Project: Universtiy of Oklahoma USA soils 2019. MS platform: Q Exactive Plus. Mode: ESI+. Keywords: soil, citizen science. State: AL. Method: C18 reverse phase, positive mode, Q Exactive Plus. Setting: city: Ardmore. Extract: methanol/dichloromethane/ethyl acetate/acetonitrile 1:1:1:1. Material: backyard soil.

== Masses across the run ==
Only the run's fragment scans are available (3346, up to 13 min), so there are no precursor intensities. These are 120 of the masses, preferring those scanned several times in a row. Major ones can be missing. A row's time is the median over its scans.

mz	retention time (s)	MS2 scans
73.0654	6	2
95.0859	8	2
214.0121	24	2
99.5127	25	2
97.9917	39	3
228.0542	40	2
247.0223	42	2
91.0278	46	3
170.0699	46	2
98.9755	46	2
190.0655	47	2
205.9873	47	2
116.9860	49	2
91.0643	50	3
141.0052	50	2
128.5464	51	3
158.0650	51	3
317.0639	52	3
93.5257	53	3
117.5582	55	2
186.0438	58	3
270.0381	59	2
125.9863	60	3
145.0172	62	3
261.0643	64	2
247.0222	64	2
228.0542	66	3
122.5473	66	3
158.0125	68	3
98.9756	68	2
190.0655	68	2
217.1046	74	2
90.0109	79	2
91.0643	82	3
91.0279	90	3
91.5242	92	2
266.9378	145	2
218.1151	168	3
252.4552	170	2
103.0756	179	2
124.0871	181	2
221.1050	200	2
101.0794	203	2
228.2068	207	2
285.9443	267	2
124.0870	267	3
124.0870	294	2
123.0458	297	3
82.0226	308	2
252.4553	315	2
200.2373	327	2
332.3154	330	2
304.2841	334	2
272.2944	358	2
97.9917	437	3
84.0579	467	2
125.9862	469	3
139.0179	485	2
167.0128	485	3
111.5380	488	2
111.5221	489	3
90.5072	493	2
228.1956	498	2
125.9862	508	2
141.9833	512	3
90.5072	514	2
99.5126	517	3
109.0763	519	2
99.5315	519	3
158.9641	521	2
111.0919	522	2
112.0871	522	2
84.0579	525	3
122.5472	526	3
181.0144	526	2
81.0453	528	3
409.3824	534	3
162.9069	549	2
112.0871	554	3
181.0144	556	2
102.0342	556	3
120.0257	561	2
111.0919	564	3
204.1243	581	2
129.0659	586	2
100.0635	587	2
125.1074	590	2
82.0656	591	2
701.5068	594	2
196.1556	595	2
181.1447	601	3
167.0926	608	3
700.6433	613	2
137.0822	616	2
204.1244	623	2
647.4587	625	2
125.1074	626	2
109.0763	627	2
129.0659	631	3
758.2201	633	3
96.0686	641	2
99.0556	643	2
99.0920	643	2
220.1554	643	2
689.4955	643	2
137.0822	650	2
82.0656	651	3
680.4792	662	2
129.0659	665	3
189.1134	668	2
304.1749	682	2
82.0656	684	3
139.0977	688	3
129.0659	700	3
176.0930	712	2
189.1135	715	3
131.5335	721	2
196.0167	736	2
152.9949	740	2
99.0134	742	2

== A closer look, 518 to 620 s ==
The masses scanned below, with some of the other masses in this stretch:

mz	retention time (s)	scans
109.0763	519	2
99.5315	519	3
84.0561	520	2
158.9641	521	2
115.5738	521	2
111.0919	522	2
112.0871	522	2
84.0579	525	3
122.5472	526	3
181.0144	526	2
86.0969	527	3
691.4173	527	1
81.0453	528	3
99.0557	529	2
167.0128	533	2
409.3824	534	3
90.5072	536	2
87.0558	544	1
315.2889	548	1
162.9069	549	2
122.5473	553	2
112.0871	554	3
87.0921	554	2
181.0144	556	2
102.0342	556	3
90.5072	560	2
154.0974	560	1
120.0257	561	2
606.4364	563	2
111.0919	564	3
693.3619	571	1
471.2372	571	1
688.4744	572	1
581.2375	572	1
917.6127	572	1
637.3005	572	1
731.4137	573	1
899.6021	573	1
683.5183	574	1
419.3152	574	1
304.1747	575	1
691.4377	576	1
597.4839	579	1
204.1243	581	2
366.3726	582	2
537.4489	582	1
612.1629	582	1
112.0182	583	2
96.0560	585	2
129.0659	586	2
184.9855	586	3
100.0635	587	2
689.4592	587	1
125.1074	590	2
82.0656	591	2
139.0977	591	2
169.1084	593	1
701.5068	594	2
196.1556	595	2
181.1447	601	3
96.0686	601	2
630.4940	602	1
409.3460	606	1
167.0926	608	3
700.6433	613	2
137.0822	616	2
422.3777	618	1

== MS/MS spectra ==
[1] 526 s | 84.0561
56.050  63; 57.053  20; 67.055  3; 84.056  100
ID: Ion C3H6N3+, likely [M+H]+ of C3H5N3; structure open.

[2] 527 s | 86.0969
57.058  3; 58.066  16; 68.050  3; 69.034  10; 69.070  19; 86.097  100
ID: Precursor loses NH3 to 69.070, C2H4 to 58.066. Ion C5H12N+, likely [M+H]+ of C5H11N; structure open. (p = 0.90).
Possible structures for C5H11N [M+H]+ (probability): 0.20 Piperidine, C1CCNCC1; 0.10 3-methylbutan-1-imine, CC(C)CC=N; 0.04 2-methylbutan-1-imine, CCC(C)C=N; 0.66 something else

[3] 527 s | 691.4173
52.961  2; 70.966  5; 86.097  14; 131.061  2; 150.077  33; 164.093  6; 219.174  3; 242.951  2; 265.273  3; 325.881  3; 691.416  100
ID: Small ions: 131.061 C8H7N2+, 86.097 C5H12N+. Commonly read as 86.097 (leucine or isoleucine immonium), though other structures fit. Formula: undetermined. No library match.

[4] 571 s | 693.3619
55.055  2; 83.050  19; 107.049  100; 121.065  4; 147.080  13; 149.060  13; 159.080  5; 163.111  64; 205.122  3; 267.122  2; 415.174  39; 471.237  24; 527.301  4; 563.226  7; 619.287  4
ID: Small ions: 83.050 C5H7O+. Formula candidates: C38H54NaO10+, score 0.28. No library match.

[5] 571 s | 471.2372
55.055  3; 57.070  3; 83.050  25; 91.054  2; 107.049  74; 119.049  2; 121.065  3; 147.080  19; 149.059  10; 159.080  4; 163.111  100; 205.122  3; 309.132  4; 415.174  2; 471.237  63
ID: The ion is C27H35O7+. A better scan would help confirm this. (p = 0.95)

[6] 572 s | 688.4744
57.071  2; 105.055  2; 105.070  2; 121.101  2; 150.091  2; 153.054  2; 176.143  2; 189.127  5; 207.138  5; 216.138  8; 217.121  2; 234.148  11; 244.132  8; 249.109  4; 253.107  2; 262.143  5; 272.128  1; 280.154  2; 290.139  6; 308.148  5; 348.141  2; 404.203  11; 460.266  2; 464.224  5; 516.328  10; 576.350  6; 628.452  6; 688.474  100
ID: Precursor loses C2H4O2 to 628.452. Small ions: 121.101 C9H13+, 105.070 C8H9+, 105.055 C4H9O3+, 57.071 C4H9+. Formula: undetermined. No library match.

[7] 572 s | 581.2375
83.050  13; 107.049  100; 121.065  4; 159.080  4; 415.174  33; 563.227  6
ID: Ion C32H37O10+, likely [M+H]+ of C32H36O10; structure open. (p = 0.88).
Possible structures for C32H36O10 [M+H]+ (probability): 0.21 O=C(CCc1ccc(O)cc1)OCC(CO)(COC(=O)CCc1ccc(O)cc1)COC(=O)CCc1ccc(O)cc1 (in silico); 0.79 something else

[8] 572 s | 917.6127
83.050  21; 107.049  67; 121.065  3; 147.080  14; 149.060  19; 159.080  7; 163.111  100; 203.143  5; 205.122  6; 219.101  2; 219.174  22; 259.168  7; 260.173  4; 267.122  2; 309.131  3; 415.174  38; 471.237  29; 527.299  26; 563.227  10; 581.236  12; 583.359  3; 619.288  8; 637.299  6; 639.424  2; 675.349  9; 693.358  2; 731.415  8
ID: Likely CC(C)(C)c1cc(CCC(=O)OCC(CO)(COC(=O)CCc2cc(C(C)(C)C)c(O)c(C(C)(C)C)c2)COC(=O)CCc2cc(C(C)(C)C)c(O)c(C(C)(C)C)c2)cc(C(C)(C)C)c1O (C56H84O10, [M+H]+). (p = 0.76).
Possible structures for C56H84O10 [M+H]+ (probability): 0.76 CC(C)(C)c1cc(CCC(=O)OCC(CO)(COC(=O)CCc2cc(C(C)(C)C)c(O)c(C(C)(C)C)c2)COC(=O)CCc2cc(C(C)(C)C)c(O)c(C(C)(C)C)c2)cc(C(C)(C)C)c1O; 0.24 something else

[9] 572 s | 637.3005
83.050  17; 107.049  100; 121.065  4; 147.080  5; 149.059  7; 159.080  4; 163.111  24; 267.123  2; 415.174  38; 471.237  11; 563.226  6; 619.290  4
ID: Small ions: 83.050 C5H7O+. Formula candidates: C36H45O10+, score 0.86. If right, neutral C36H44O10, [M+H]+. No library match.

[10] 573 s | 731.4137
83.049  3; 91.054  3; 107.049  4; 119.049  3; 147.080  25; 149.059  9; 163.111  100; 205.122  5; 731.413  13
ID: Formula candidates: C44H59O9+, score 0.40; C37H64O12P+, score 0.29; C42H60NaO9+, score 0.20. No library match.

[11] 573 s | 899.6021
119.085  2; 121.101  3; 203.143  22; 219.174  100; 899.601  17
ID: Best ion formula, uncertain: C56H83O9+. Another ion of the same compound would help confirm this. (p = 0.83)

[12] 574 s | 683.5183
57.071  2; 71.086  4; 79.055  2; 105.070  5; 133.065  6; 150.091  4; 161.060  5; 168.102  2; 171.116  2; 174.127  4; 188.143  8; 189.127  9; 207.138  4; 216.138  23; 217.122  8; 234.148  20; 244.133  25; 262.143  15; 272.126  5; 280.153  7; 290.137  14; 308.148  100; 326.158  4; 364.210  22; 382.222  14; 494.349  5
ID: Best ion formula, uncertain: C38H71N2O8+. (p = 0.58)

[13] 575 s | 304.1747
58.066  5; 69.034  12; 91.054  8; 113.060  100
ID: Assigned ions: 113.060 C6H9O2+, 69.034 C4H5O+. Likely C=C(C)C(=O)OCCOCCOCCOC(=O)C(=C)C (C14H22O6, [M+NH4]+). (p = 0.75). Likely class: Carboxylic acids and derivatives.
Possible structures for C14H22O6 [M+NH4]+ (probability): 0.75 C=C(C)C(=O)OCCOCCOCCOC(=O)C(=C)C; 0.25 something else

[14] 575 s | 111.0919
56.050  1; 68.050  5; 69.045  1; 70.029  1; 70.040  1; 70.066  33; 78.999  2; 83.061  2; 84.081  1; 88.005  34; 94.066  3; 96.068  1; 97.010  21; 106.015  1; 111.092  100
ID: Fragments: 94.066 C6H8N+, 83.061 C4H7N2+, 70.066 C4H8N+, 68.050 C4H6N+. The ion is C6H11N2+.

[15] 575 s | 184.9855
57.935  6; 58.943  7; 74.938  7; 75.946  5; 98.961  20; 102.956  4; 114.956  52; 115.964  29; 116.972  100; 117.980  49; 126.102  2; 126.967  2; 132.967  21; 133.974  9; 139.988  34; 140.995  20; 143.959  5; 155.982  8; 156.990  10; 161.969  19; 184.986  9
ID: Likely inorganic or metal-containing ion. (p = 0.80)

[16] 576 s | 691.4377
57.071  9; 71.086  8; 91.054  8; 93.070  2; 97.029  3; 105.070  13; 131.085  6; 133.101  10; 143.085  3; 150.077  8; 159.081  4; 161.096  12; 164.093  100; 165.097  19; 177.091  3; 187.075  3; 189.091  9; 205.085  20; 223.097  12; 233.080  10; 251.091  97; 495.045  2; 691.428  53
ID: Small ions: 133.101 C10H13+, 105.070 C8H9+, 91.054 C7H7+, 71.086 C5H11+, 57.071 C4H9+. Formula: undetermined. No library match.

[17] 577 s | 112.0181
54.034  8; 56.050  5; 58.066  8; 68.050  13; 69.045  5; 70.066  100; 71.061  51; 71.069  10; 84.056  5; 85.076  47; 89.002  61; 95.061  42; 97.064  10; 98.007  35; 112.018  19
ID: Formula: undetermined. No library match.

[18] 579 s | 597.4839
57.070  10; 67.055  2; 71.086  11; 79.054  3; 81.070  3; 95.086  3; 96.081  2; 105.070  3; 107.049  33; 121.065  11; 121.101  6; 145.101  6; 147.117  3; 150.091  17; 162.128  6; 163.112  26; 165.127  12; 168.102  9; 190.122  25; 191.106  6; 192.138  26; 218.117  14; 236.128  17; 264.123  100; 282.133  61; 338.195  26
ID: Small ions: 162.128 C11H16N+, 121.065 C8H9O+, 107.049 C7H7O+, 71.086 C5H11+, 57.070 C4H9+. Formula candidates: C34H65N2O6+, score 0.44. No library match.

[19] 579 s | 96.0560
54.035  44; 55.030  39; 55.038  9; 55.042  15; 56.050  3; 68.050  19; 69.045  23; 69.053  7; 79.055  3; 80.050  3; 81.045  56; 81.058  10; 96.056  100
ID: Precursor loses HCN to 69.045. Best ion formula, uncertain: C4H6N3+. (p = 0.70).
Possible structures for C4H5N3 [M+H]+ (probability): 0.14 2-aminopyrimidine, Nc1ncccn1; 0.86 something else

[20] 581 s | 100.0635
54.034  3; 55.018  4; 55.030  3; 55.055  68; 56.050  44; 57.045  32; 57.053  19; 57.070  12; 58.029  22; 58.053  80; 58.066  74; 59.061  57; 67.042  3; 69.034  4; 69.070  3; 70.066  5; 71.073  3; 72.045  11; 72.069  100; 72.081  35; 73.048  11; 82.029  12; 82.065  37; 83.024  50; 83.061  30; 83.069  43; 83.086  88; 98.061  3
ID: Precursor loses CO to 72.069, C2H2O to 58.053. Small ions: 59.061 C2H7N2+, 58.066 C3H8N+, 57.045 C2H5N2+, 56.050 C3H6N+, 55.055 C4H7+. Formula: undetermined. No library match.

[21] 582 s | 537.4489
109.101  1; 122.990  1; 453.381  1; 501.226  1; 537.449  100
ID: The ion is C31H62NaO5+. Another ion of the same compound would help confirm this.

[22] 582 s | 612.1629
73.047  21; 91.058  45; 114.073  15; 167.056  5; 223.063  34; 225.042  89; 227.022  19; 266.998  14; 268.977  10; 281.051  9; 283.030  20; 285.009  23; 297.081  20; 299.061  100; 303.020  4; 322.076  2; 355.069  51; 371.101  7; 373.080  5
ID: Likely siloxane background ion. (p = 0.95)

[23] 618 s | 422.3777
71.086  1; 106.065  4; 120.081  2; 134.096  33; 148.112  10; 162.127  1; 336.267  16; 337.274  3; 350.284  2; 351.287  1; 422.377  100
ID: Ion C30H48N+, likely [M+H]+ of C30H47N; structure open. (p = 0.72) Likely class: Benzene and substituted derivatives.

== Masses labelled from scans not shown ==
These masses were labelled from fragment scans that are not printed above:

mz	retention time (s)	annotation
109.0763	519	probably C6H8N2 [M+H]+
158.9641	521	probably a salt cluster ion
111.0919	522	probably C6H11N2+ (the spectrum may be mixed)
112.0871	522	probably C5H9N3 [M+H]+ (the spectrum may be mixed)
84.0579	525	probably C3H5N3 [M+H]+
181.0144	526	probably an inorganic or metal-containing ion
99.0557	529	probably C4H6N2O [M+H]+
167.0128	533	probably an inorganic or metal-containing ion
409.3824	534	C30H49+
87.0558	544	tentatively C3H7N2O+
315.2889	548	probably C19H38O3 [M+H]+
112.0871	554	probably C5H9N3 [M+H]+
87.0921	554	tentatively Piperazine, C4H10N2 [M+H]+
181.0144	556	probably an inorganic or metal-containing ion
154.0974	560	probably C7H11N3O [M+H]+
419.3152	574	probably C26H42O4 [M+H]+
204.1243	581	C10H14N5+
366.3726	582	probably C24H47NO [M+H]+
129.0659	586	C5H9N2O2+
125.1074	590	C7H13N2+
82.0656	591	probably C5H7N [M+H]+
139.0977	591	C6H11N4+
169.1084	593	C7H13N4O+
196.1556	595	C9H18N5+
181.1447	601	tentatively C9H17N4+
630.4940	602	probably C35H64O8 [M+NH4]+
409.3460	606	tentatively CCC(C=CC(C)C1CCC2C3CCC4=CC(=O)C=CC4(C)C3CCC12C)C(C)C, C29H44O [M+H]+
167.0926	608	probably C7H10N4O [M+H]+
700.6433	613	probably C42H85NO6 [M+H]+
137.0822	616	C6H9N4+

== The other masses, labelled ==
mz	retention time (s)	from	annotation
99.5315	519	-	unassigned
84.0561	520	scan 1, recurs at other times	probably C3H5N3 [M+H]+ (perhaps background, or a peak's tail)
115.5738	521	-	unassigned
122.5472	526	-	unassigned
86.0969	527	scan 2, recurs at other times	probably C5H11N [M+H]+ (perhaps background, or a peak's tail)
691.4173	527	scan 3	unassigned
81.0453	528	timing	probably [M+H-H2O]+ of the molecule that gives 99.0557 (C4H6N2O)
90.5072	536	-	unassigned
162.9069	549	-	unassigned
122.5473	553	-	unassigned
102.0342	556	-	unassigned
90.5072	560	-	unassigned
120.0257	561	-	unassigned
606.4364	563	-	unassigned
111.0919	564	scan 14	probably C6H11N2+
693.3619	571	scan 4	unassigned
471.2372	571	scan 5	probably C27H35O7+
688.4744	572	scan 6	unassigned
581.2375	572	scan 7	probably C32H36O10 [M+H]+
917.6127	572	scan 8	likely CC(C)(C)c1cc(CCC(=O)OCC(CO)(COC(=O)CCc2cc(C(C)(C)C)c(O)c(C(C)(C)C)c2)COC(=O)CCc2cc(C(C)(C)C)c(O)c(C(C)(C)C)c2)cc(C(C)(C)C)c1O, C56H84O10 [M+H]+, usually a lab contaminant
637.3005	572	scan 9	unassigned
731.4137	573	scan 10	unassigned
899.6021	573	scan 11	tentatively C56H83O9+
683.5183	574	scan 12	tentatively C38H71N2O8+
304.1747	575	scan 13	likely C=C(C)C(=O)OCCOCCOCCOC(=O)C(=C)C, C14H22O6 [M+NH4]+, usually a lab contaminant
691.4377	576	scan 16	unassigned
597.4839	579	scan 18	unassigned
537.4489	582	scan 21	probably C31H62NaO5+
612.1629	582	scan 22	probably a siloxane background ion
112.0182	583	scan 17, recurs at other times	unassigned (perhaps background, or a peak's tail)
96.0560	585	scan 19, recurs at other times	tentatively C4H6N3+ (perhaps background, or a peak's tail)
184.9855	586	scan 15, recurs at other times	probably an inorganic or metal-containing ion (perhaps background, or a peak's tail)
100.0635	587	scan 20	unassigned
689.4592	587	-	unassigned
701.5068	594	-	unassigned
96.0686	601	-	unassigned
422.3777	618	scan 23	probably C30H47N [M+H]+

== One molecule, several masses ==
- At 529 s, 2 masses probably come from one molecule, C4H6N2O: 99.0557 [M+H]+ and 81.0453 [M+H-H2O]+.